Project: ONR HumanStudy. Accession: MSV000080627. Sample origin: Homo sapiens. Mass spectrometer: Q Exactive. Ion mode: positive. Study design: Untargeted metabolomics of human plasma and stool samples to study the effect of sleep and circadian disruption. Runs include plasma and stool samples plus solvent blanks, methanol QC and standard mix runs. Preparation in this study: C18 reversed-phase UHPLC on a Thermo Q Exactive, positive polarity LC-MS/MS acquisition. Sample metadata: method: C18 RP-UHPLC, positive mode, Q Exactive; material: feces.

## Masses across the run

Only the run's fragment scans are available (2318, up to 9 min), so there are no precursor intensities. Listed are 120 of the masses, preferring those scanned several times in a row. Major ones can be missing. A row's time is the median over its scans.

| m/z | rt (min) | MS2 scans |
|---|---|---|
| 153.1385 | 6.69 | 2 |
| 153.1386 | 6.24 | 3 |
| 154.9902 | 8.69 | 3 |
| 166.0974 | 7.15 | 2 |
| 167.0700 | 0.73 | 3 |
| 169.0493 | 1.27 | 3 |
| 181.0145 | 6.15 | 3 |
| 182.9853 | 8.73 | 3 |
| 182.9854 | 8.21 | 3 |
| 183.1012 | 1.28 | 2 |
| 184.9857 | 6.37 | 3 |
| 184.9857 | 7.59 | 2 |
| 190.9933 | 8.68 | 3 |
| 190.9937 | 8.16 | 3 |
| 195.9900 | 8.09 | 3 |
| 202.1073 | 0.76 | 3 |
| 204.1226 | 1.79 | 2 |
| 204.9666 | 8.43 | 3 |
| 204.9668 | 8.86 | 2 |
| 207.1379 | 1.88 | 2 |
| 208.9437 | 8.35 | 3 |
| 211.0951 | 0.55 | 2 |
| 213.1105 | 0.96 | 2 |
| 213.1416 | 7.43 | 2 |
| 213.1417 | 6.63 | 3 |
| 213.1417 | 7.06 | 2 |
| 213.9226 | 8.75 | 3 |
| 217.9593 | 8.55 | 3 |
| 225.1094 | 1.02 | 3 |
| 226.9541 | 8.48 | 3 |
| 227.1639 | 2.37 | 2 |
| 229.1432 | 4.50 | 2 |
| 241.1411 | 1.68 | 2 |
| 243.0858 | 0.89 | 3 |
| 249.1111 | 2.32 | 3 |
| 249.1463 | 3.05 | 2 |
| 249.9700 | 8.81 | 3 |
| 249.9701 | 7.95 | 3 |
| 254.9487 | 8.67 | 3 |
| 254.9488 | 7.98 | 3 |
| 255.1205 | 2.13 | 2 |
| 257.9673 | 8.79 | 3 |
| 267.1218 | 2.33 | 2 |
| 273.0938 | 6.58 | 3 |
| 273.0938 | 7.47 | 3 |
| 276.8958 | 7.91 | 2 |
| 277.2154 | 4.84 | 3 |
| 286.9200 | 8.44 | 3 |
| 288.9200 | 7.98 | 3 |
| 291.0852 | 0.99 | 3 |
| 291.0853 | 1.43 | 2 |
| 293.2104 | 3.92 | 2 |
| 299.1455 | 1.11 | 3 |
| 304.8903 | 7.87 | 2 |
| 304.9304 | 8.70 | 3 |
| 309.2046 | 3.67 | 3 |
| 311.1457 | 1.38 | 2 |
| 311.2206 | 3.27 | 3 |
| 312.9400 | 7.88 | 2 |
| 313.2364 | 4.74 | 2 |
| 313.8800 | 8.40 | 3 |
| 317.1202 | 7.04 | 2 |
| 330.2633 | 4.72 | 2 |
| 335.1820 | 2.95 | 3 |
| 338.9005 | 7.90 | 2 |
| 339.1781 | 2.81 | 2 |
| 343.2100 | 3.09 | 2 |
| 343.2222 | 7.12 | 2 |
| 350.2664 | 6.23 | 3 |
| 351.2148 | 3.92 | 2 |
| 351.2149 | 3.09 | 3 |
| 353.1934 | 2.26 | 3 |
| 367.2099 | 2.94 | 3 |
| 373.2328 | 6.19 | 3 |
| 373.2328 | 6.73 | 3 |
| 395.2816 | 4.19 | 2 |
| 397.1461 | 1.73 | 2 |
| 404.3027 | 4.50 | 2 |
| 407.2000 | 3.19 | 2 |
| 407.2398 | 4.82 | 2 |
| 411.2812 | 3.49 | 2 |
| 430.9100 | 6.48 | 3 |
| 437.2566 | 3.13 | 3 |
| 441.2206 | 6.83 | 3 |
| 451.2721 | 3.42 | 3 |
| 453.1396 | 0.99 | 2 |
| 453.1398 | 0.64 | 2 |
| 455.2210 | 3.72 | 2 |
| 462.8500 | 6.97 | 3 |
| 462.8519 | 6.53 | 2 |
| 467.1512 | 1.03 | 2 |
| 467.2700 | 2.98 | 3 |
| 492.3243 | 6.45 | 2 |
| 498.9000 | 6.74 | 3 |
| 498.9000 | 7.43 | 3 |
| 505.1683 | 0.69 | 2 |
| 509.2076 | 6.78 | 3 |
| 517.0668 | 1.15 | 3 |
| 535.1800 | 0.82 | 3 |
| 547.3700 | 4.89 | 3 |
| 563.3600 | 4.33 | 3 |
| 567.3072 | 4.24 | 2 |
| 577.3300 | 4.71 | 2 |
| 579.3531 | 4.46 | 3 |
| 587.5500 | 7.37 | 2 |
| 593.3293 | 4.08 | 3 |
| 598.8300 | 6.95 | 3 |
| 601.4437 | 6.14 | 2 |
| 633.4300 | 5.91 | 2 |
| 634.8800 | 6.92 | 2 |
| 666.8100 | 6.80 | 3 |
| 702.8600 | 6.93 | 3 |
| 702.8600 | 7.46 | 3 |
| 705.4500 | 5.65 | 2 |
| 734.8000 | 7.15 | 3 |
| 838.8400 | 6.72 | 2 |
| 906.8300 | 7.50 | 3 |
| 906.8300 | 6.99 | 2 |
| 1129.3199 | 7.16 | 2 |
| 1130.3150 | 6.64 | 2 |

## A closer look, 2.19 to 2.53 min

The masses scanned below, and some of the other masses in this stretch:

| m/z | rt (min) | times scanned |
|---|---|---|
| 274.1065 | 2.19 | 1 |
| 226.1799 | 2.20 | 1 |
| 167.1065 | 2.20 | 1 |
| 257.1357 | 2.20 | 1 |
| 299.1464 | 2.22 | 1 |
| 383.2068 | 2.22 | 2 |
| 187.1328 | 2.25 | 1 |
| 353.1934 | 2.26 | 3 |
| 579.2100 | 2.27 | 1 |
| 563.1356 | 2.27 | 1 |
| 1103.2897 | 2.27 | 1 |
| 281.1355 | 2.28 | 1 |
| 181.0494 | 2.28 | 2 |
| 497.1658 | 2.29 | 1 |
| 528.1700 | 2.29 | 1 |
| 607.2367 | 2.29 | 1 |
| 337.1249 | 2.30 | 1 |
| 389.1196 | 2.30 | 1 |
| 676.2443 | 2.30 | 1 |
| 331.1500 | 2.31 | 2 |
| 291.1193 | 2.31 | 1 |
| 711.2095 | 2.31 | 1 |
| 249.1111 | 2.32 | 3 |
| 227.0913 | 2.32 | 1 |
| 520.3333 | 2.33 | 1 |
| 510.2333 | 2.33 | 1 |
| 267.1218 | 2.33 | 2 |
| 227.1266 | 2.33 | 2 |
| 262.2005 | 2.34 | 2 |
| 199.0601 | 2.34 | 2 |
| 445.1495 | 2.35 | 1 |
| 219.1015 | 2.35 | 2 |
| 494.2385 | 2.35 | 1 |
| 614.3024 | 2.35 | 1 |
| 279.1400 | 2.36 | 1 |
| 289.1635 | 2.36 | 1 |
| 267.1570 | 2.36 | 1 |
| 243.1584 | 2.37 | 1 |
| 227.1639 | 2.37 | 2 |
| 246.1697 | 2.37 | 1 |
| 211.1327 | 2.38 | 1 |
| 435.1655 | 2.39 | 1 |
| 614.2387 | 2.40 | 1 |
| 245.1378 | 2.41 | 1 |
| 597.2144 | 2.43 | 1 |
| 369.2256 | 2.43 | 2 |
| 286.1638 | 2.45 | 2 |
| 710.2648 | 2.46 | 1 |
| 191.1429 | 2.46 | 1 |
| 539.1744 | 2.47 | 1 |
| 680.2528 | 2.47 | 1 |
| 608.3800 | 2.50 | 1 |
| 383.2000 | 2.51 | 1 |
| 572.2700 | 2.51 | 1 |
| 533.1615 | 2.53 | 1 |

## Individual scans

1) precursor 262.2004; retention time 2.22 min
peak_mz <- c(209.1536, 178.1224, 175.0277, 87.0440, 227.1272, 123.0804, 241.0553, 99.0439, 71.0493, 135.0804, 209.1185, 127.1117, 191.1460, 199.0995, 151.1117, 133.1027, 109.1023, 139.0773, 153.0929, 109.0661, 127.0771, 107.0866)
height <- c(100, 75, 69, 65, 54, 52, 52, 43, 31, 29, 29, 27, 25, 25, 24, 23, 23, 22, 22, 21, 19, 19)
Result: Composition C13H28NO4+; not identified further. A better scan would help confirm this. Estimated probability 0.94.
Fragment ions: m/z 71.0493 C4H7O+; m/z 87.0440 C4H7O2+; m/z 99.0439 C5H7O2+; m/z 107.0866 C8H11+; m/z 109.1023 C8H13+; m/z 127.1117 C8H15O+; m/z 135.0804 C9H11O+; m/z 151.1117 C10H15O+; m/z 178.1224 C11H16NO+; m/z 209.1536 C13H21O2+

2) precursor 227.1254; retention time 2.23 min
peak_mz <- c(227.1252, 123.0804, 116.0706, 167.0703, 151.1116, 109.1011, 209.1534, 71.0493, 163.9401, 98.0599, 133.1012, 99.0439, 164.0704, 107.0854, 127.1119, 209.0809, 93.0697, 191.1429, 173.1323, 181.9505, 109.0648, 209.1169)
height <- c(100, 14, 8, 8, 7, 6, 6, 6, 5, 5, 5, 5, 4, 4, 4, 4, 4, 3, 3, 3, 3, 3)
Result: Formula: undetermined. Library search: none.

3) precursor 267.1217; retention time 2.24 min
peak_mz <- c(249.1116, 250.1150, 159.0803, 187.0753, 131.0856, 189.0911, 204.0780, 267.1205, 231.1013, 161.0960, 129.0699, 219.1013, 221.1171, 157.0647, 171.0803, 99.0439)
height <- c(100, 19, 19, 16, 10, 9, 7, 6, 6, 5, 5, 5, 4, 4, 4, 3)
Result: Likely formula C14H18O5 ([M+H]+, ion C14H19O5+). Estimated probability 0.95.
Fragment ions: m/z 129.0699 C10H9+; m/z 131.0856 C10H11+; m/z 159.0803 C11H11O+; m/z 161.0960 C11H13O+; m/z 187.0753 C12H11O2+; m/z 189.0911 C12H13O2+; m/z 219.1013 C13H15O3+; m/z 221.1171 C13H17O3+; m/z 231.1013 C14H15O3+; m/z 249.1116 C14H17O4+; m/z 267.1205 C14H19O5+ (precursor)

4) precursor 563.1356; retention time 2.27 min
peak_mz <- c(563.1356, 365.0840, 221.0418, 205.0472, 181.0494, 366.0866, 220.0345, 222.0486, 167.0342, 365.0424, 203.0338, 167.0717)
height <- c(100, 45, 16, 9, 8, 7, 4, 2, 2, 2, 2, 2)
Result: [M+Na]+ of C24H28O14; a weak lead is COc1cc(C(=O)OCC2OC(Oc3c(OC)cc(C(=O)O)cc3OC)C(O)C(O)C2O)cc(OC)c1O or something close to it. Estimated probability 0.59. Likely class: Tannins.
Fragment ions: m/z 167.0342 C8H7O4+; m/z 181.0494 C9H9O4+; m/z 203.0338 C11H7O4+; m/z 205.0472 C9H10NaO4+; m/z 221.0418 C9H10NaO5+; m/z 563.1356 C24H28NaO14+ (precursor)

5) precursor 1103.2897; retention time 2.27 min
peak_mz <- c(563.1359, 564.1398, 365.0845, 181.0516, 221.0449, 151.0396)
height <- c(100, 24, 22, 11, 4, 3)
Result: Appears at about the same time as scan 4, and the two masses fit one molecule, C24H28O14, as [M+Na]+ there and [2M+Na]+ here. So this ion is probably C48H56NaO28+.

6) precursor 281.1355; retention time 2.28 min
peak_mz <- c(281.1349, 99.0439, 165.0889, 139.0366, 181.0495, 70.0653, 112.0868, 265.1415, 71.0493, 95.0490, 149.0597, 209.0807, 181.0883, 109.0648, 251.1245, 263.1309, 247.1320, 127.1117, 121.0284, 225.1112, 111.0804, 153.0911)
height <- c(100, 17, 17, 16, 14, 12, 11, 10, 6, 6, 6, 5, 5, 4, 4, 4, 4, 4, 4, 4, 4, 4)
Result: Losses from the precursor: CH2O to 251.1245. By mass alone: 70.0653 C4H8N+. Formula: undetermined. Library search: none.

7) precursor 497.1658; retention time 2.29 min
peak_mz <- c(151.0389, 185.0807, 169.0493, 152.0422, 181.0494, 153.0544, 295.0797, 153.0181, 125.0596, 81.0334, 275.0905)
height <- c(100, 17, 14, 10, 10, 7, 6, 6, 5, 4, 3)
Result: [M+H]+ of C23H28O12; a weak lead is COc1cc(C(=O)OCC2OC(Oc3cc(OC)c(OC)c(OC)c3)C(O)C(O)C2O)ccc1O or something close to it. Estimated probability 0.53.
Ranked candidates for C23H28O12 [M+H]+: COc1cc(C(=O)OCC2OC(Oc3cc(OC)c(OC)c(OC)c3)C(O)C(O)C2O)ccc1O, p=0.33; something else, p=0.67
Fragment ions: m/z 81.0334 C5H5O+; m/z 125.0596 C7H9O2+; m/z 151.0389 C8H7O3+; m/z 153.0181 C7H5O4+; m/z 153.0544 C8H9O3+; m/z 169.0493 C8H9O4+; m/z 181.0494 C9H9O4+; m/z 185.0807 C9H13O4+; m/z 295.0797 C14H15O7+

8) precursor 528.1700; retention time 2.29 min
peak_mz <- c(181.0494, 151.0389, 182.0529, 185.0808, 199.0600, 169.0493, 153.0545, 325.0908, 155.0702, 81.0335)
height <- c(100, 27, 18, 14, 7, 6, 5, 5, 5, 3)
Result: Likely formula C23H26O13 ([M+NH4]+, ion C23H30NO13+). Estimated probability 0.96. Likely class: Tannins.
Fragment ions: m/z 151.0389 C8H7O3+; m/z 153.0545 C8H9O3+; m/z 155.0702 C8H11O3+; m/z 169.0493 C8H9O4+; m/z 181.0494 C9H9O4+; m/z 185.0808 C9H13O4+; m/z 199.0600 C9H11O5+; m/z 325.0908 C15H17O8+

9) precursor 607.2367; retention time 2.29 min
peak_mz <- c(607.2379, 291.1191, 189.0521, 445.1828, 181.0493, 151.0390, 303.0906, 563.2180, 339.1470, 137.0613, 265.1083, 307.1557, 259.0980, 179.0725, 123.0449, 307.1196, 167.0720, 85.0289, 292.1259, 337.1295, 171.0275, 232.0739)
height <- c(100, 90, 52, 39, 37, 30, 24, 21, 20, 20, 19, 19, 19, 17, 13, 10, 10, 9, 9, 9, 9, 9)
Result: Likely formula C28H40O13 ([M+Na]+, ion C28H40NaO13+). A better scan would help confirm this. Estimated probability 0.90.
Ranked candidates for C28H40O13 [M+Na]+: COc1cc(CC(CO)C(CO)Cc2cc(OC)c(OC3OC(CO)C(O)C(O)C3O)c(OC)c2)cc(OC)c1O, p=0.19; COc1cc(CC(CO)C(COC2OC(CO)C(O)C(O)C2O)Cc2cc(OC)c(O)c(OC)c2)cc(OC)c1O, p=0.06; COCC(Cc1cc(OC)c(O)c(OC)c1)C(COC1OC(CO)C(O)C(O)C1O)Cc1cc(O)c(O)c(OC)c1, p=0.06; something else, p=0.69
Fragment ions: m/z 85.0289 C4H5O2+; m/z 123.0449 C7H7O2+; m/z 151.0390 C8H7O3+; m/z 181.0493 C9H9O4+; m/z 189.0521 C9H10NaO3+; m/z 259.0980 C15H15O4+; m/z 265.1083 C14H17O5+; m/z 291.1191 C14H20NaO5+; m/z 303.0906 C9H19O11+; m/z 307.1196 C16H19O6+; m/z 307.1557 C17H23O5+; m/z 337.1295 C17H21O7+; m/z 445.1828 C22H30NaO8+; m/z 607.2379 C28H40NaO13+ (precursor)

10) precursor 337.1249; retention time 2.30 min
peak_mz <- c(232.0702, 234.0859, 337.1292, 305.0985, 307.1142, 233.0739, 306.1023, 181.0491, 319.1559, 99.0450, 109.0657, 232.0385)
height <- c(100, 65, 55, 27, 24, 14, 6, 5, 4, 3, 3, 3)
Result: Losses from the precursor: CH2O to 307.1142, CH4O to 305.0985. Formula: undetermined. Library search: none. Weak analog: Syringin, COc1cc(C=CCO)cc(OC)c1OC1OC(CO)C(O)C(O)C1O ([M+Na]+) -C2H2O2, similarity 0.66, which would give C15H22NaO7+.

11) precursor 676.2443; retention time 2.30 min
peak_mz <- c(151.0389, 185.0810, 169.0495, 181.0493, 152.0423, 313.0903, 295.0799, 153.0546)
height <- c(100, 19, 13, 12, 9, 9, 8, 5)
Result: Likely formula C29H38O17 ([M+NH4]+, ion C29H42NO17+). Estimated probability 0.89. Likely class: Tannins.
Fragment ions: m/z 151.0389 C8H7O3+; m/z 153.0546 C8H9O3+; m/z 169.0495 C8H9O4+; m/z 181.0493 C9H9O4+; m/z 185.0810 C9H13O4+; m/z 295.0799 C14H15O7+; m/z 313.0903 C14H17O8+

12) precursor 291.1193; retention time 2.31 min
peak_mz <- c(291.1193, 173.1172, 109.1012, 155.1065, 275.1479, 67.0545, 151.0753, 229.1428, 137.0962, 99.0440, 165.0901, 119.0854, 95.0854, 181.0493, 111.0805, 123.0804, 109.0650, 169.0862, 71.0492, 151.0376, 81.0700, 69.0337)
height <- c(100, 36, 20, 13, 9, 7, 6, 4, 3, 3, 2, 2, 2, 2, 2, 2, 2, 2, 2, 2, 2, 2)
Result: Best ion formula, uncertain: C14H20NaO5+. This ion alone may not settle the call. Estimated probability 0.54.
Fragment ions: m/z 67.0545 C5H7+; m/z 69.0337 C4H5O+; m/z 71.0492 C4H7O+; m/z 81.0700 C6H9+; m/z 95.0854 C7H11+; m/z 99.0440 C5H7O2+; m/z 109.0650 C7H9O+; m/z 109.1012 C8H13+; m/z 111.0805 C7H11O+; m/z 119.0854 C9H11+; m/z 137.0962 C9H13O+; m/z 151.0376 C6H8NaO3+; m/z 151.0753 C9H11O2+; m/z 155.1065 C9H15O2+; m/z 165.0901 C10H13O2+; m/z 169.0862 C9H13O3+; m/z 173.1172 C9H17O3+; m/z 181.0493 C9H9O4+; m/z 291.1193 C14H20NaO5+ (precursor)

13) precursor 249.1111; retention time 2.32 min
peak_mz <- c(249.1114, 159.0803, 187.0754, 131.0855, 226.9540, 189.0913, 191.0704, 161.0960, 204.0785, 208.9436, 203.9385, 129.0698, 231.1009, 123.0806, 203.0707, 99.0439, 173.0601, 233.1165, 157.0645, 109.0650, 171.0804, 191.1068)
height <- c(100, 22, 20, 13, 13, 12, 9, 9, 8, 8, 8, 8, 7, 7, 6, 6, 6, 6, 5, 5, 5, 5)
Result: Elutes with scan 3, and the two masses fit one molecule, C14H18O5, as [M+H]+ there and [M+H-H2O]+ here. So this ion is probably C14H17O4+.
Fragment ions: m/z 99.0439 C5H7O2+; m/z 109.0650 C7H9O+; m/z 129.0698 C10H9+; m/z 131.0855 C10H11+; m/z 157.0645 C11H9O+; m/z 159.0803 C11H11O+; m/z 161.0960 C11H13O+; m/z 171.0804 C12H11O+; m/z 173.0601 C11H9O2+; m/z 187.0754 C12H11O2+; m/z 189.0913 C12H13O2+; m/z 191.0704 C11H11O3+; m/z 191.1068 C12H15O2+; m/z 203.0707 C12H11O3+; m/z 204.0785 C12H12O3+•; m/z 231.1009 C14H15O3+; m/z 249.1114 C14H17O4+ (precursor)

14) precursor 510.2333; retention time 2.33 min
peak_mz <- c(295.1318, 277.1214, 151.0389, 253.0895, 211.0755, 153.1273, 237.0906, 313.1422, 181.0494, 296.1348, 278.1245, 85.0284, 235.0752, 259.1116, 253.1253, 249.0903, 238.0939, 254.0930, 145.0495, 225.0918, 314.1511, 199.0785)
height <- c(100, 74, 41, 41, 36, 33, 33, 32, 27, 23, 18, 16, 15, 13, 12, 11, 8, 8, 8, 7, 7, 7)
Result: Composition C25H36NO10+; not identified further. Estimated probability 1.00.
Fragment ions: m/z 85.0284 C4H5O2+; m/z 145.0495 C6H9O4+; m/z 151.0389 C8H7O3+; m/z 153.1273 C10H17O+; m/z 181.0494 C9H9O4+; m/z 211.0755 C14H11O2+; m/z 225.0918 C15H13O2+; m/z 235.0752 C16H11O2+; m/z 237.0906 C16H13O2+; m/z 249.0903 C17H13O2+; m/z 253.0895 C19H11N+•; m/z 259.1116 C19H15O+; m/z 277.1214 C19H17O2+; m/z 313.1422 C19H21O4+

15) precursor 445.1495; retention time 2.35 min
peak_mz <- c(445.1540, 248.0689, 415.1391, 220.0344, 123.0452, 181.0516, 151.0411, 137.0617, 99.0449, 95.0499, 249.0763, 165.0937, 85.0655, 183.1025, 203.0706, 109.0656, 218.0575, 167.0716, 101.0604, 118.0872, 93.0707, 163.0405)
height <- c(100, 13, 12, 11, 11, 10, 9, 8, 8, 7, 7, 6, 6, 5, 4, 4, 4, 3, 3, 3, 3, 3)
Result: Losses from the precursor: CH2O to 415.1391. By mass alone: 118.0872 C5H12NO2+, 109.0656 C7H9O+, 101.0604 C5H9O2+, 99.0449 C5H7O2+, 95.0499 C6H7O+, 93.0707 C7H9+, 85.0655 C5H9O+. Formula: undetermined. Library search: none.

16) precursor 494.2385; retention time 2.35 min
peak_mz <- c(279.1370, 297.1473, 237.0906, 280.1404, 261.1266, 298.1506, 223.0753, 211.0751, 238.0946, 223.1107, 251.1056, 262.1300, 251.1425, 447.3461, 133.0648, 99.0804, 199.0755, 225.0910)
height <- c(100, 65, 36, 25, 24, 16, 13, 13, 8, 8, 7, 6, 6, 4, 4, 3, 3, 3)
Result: Composition C25H36NO9+; not identified further. Estimated probability 1.00.
Fragment ions: m/z 211.0751 C14H11O2+; m/z 223.0753 C15H11O2+; m/z 223.1107 C16H15O+; m/z 237.0906 C16H13O2+; m/z 251.1056 C17H15O2+; m/z 251.1425 C18H19O+; m/z 261.1266 C19H17O+; m/z 297.1473 C19H21O3+

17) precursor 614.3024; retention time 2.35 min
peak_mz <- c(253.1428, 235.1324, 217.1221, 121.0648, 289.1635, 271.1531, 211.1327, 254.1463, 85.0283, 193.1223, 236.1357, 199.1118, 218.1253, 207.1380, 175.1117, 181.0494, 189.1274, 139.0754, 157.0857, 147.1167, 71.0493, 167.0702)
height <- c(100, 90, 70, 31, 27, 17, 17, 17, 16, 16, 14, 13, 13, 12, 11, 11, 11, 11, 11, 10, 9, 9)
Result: Likely formula C26H44O15 ([M+NH4]+, ion C26H48NO15+). Estimated probability 0.99. Likely class: Fatty Acyls.
Fragment ions: m/z 71.0493 C4H7O+; m/z 85.0283 C4H5O2+; m/z 121.0648 C8H9O+; m/z 139.0754 C8H11O2+; m/z 147.1167 C11H15+; m/z 157.0857 C8H13O3+; m/z 167.0702 C9H11O3+; m/z 175.1117 C12H15O+; m/z 181.0494 C9H9O4+; m/z 189.1274 C13H17O+; m/z 193.1223 C12H17O2+; m/z 199.1118 C14H15O+; m/z 207.1380 C13H19O2+; m/z 211.1327 C12H19O3+; m/z 217.1221 C14H17O2+; m/z 235.1324 C14H19O3+; m/z 253.1428 C14H21O4+; m/z 271.1531 C14H23O5+; m/z 289.1635 C14H25O6+

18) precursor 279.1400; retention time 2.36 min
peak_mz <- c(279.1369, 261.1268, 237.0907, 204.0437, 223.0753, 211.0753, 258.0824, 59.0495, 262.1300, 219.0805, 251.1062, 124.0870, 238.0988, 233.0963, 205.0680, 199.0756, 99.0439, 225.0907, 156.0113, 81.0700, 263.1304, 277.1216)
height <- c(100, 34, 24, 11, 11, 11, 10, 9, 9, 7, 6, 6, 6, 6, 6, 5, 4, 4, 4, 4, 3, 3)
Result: Best ion formula, uncertain: C19H19O2+. Estimated probability 0.80.
Fragment ions: m/z 59.0495 C3H7O+; m/z 81.0700 C6H9+; m/z 99.0439 C5H7O2+; m/z 199.0756 C13H11O2+; m/z 211.0753 C14H11O2+; m/z 219.0805 C16H11O+; m/z 223.0753 C15H11O2+; m/z 225.0907 C15H13O2+; m/z 233.0963 C17H13O+; m/z 237.0907 C16H13O2+; m/z 238.0988 C16H14O2+•; m/z 251.1062 C17H15O2+; m/z 261.1268 C19H17O+; m/z 279.1369 C19H19O2+ (precursor)

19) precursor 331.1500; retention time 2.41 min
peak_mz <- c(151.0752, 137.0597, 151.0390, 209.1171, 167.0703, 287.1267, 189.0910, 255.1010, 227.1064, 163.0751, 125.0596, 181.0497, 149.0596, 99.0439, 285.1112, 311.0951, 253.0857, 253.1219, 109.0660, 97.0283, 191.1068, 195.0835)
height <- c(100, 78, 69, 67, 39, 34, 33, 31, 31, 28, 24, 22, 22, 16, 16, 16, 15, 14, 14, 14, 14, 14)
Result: By mass alone: 109.0660 C7H9O+. Formula: undetermined. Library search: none.

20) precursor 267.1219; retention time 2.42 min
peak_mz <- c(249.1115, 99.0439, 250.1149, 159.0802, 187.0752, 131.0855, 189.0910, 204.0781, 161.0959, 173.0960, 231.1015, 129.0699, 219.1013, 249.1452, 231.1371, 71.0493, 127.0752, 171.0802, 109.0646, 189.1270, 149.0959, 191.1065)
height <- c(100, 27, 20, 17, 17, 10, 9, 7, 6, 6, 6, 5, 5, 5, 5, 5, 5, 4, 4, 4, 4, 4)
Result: Composition C14H19O5+; not identified further. This ion alone may not settle the call. Estimated probability 0.93.
Fragment ions: m/z 71.0493 C4H7O+; m/z 99.0439 C5H7O2+; m/z 127.0752 C7H11O2+; m/z 129.0699 C10H9+; m/z 131.0855 C10H11+; m/z 159.0802 C11H11O+; m/z 161.0959 C11H13O+; m/z 171.0802 C12H11O+; m/z 173.0960 C12H13O+; m/z 187.0752 C12H11O2+; m/z 189.0910 C12H13O2+; m/z 219.1013 C13H15O3+; m/z 231.1015 C14H15O3+; m/z 249.1115 C14H17O4+

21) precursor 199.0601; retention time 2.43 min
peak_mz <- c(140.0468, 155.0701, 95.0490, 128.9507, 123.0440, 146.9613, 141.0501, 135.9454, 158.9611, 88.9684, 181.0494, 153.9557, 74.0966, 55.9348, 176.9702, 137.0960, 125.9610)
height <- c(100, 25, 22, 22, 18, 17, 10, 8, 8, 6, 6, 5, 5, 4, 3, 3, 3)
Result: [M+H]+ of C9H10O5; a weak lead is Syringic acid, COc1cc(C(=O)O)cc(OC)c1O or something close to it. Estimated probability 0.55. Likely class: Benzene and substituted derivatives.
Ranked candidates for C9H10O5 [M+H]+: Syringic acid, COc1cc(C(=O)O)cc(OC)c1O, p=0.42; 3-Hydroxy-4,5-dimethoxybenzoic acid, COc1cc(C(=O)O)cc(O)c1OC, p=0.18; something else, p=0.40
Fragment ions: m/z 95.0490 C6H7O+; m/z 123.0440 C7H7O2+; m/z 140.0468 C7H8O3+•; m/z 155.0701 C8H11O3+; m/z 181.0494 C9H9O4+

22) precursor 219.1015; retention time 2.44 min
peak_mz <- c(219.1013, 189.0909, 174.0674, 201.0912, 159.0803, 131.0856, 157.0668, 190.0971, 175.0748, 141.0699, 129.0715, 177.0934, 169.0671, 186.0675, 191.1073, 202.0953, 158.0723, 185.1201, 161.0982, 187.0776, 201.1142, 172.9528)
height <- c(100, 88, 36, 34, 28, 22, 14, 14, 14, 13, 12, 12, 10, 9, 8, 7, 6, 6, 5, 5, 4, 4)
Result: Composition C13H15O3+; not identified further. Estimated probability 1.00.
Fragment ions: m/z 131.0856 C10H11+; m/z 141.0699 C11H9+; m/z 159.0803 C11H11O+; m/z 174.0674 C11H10O2+•; m/z 175.0748 C11H11O2+; m/z 186.0675 C12H10O2+•; m/z 189.0909 C12H13O2+; m/z 191.1073 C12H15O2+; m/z 201.0912 C13H13O2+; m/z 219.1013 C13H15O3+ (precursor)

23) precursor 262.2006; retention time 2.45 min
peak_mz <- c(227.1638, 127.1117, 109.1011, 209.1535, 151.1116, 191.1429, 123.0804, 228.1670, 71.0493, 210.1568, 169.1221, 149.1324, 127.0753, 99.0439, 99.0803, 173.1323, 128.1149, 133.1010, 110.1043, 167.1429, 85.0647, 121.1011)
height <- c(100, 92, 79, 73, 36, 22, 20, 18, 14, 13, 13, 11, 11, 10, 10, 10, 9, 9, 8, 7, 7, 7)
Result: Likely formula C13H24O4 ([M+NH4]+, ion C13H28NO4+). Estimated probability 0.99.
Ranked candidates for C13H24O4 [M+NH4]+: CC(=O)CCC(O)C1(C)CCC(C(C)(C)O)O1, p=0.11; something else, p=0.89
Fragment ions: m/z 71.0493 C4H7O+; m/z 85.0647 C5H9O+; m/z 99.0439 C5H7O2+; m/z 99.0803 C6H11O+; m/z 109.1011 C8H13+; m/z 127.0753 C7H11O2+; m/z 127.1117 C8H15O+; m/z 133.1010 C10H13+; m/z 149.1324 C11H17+; m/z 151.1116 C10H15O+; m/z 167.1429 C11H19O+; m/z 169.1221 C10H17O2+; m/z 173.1323 C13H17+; m/z 191.1429 C13H19O+; m/z 209.1535 C13H21O2+; m/z 227.1638 C13H23O3+

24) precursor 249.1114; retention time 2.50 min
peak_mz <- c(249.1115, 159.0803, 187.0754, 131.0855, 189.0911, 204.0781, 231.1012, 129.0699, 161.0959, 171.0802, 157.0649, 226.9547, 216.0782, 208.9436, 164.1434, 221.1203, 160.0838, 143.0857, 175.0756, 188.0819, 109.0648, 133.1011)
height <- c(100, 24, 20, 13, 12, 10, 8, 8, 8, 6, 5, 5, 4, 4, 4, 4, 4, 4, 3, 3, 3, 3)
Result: This mass peaks at the same time as that of scan 3, and together they fit one molecule, C14H18O5, as [M+H]+ there and [M+H-H2O]+ here. The ion is then C14H17O4+.
Fragment ions: m/z 109.0648 C7H9O+; m/z 129.0699 C10H9+; m/z 131.0855 C10H11+; m/z 133.1011 C10H13+; m/z 143.0857 C11H11+; m/z 157.0649 C11H9O+; m/z 159.0803 C11H11O+; m/z 161.0959 C11H13O+; m/z 171.0802 C12H11O+; m/z 175.0756 C11H11O2+; m/z 187.0754 C12H11O2+; m/z 188.0819 C12H12O2+•; m/z 189.0911 C12H13O2+; m/z 204.0781 C12H12O3+•; m/z 216.0782 C13H12O3+•; m/z 231.1012 C14H15O3+; m/z 249.1115 C14H17O4+ (precursor)

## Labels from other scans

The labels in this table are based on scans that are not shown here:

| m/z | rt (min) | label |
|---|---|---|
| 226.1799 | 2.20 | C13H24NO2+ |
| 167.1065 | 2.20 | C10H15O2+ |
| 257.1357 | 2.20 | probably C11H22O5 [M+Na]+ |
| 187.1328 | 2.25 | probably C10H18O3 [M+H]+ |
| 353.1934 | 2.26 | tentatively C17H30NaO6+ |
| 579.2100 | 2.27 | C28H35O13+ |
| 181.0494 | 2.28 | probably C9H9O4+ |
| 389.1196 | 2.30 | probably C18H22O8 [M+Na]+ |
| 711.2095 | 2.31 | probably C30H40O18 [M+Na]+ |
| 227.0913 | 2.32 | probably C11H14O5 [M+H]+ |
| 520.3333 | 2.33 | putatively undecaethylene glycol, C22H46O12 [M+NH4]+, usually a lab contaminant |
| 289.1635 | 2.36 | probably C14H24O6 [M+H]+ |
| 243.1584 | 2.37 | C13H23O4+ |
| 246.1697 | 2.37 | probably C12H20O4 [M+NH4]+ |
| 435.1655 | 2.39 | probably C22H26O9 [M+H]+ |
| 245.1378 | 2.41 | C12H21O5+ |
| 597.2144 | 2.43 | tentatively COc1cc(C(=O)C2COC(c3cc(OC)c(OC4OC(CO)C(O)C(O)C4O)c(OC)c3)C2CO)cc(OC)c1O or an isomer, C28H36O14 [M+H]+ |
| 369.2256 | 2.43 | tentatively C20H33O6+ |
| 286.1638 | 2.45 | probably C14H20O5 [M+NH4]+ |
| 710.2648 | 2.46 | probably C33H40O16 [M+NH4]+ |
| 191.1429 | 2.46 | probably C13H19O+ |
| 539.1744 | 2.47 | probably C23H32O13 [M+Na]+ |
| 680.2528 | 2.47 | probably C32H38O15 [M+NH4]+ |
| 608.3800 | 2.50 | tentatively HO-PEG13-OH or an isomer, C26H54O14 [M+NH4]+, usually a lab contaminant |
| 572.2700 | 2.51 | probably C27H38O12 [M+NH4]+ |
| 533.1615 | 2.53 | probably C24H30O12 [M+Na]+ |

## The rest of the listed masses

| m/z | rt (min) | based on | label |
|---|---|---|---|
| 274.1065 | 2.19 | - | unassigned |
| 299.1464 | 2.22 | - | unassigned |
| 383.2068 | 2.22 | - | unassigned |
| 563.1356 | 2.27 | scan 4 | tentatively COc1cc(C(=O)OCC2OC(Oc3c(OC)cc(C(=O)O)cc3OC)C(O)C(O)C2O)cc(OC)c1O or an isomer, C24H28O14 [M+Na]+ |
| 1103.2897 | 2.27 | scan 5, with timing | probably [2M+Na]+ of the molecule that gives 563.1356 (C24H28O14) |
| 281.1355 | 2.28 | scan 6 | unassigned |
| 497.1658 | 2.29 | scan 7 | tentatively COc1cc(C(=O)OCC2OC(Oc3cc(OC)c(OC)c(OC)c3)C(O)C(O)C2O)ccc1O or an isomer, C23H28O12 [M+H]+ |
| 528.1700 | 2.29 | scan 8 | probably C23H26O13 [M+NH4]+ |
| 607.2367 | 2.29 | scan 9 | probably C28H40O13 [M+Na]+ |
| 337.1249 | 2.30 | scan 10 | unassigned |
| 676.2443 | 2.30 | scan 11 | probably C29H38O17 [M+NH4]+ |
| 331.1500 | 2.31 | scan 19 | unassigned |
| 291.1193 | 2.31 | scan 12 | tentatively C14H20NaO5+ |
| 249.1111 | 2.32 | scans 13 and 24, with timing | probably [M+H-H2O]+ of the molecule that gives 267.1218 (C14H18O5) |
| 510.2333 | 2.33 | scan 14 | C25H36NO10+ |
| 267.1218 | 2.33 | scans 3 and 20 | probably C14H18O5 [M+H]+ |
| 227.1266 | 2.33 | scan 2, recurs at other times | unassigned (perhaps background, or a peak's tail) |
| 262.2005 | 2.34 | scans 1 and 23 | probably C13H24O4 [M+NH4]+ |
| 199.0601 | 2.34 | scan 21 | tentatively Syringic acid or an isomer, C9H10O5 [M+H]+ |
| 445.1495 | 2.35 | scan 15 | unassigned |
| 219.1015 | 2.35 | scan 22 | C13H15O3+ |
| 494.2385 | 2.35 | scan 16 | C25H36NO9+ |
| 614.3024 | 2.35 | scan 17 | probably C26H44O15 [M+NH4]+ |
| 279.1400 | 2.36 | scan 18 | tentatively C19H19O2+ |
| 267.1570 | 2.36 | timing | probably [M+Na]+ of the molecule that gives 262.2005 (C13H24O4) |
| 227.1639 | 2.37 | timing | probably [M+H-H2O]+ of the molecule that gives 262.2005 (C13H24O4) |
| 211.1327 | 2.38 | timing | probably [M+H-H2O]+ of the molecule that gives 246.1697 (C12H20O4) |
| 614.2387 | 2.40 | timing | probably [M+NH4]+ of the molecule that gives 597.2144 (C28H36O14) |
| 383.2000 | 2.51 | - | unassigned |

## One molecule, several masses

- At 2.27 min, 2 masses probably come from one molecule, tentatively COc1cc(C(=O)OCC2OC(Oc3c(OC)cc(C(=O)O)cc3OC)C(O)C(O)C2O)cc(OC)c1O or an isomer (C24H28O14): 563.1356 [M+Na]+ and 1103.2897 [2M+Na]+.
- At 2.33 min, 2 masses probably come from one molecule, C14H18O5: 267.1218 [M+H]+ and 249.1111 [M+H-H2O]+.
- At 2.34 min, 3 masses probably come from one molecule, C13H24O4: 262.2005 [M+NH4]+, 267.1570 [M+Na]+ and 227.1639 [M+H-H2O]+.
- At 2.37 min, 2 masses probably come from one molecule, C12H20O4: 246.1697 [M+NH4]+ and 211.1327 [M+H-H2O]+.
- At 2.43 min, 2 masses probably come from one molecule, tentatively COc1cc(C(=O)C2COC(c3cc(OC)c(OC4OC(CO)C(O)C(O)C4O)c(OC)c3)C2CO)cc(OC)c1O or an isomer (C28H36O14): 597.2144 [M+H]+ and 614.2387 [M+NH4]+.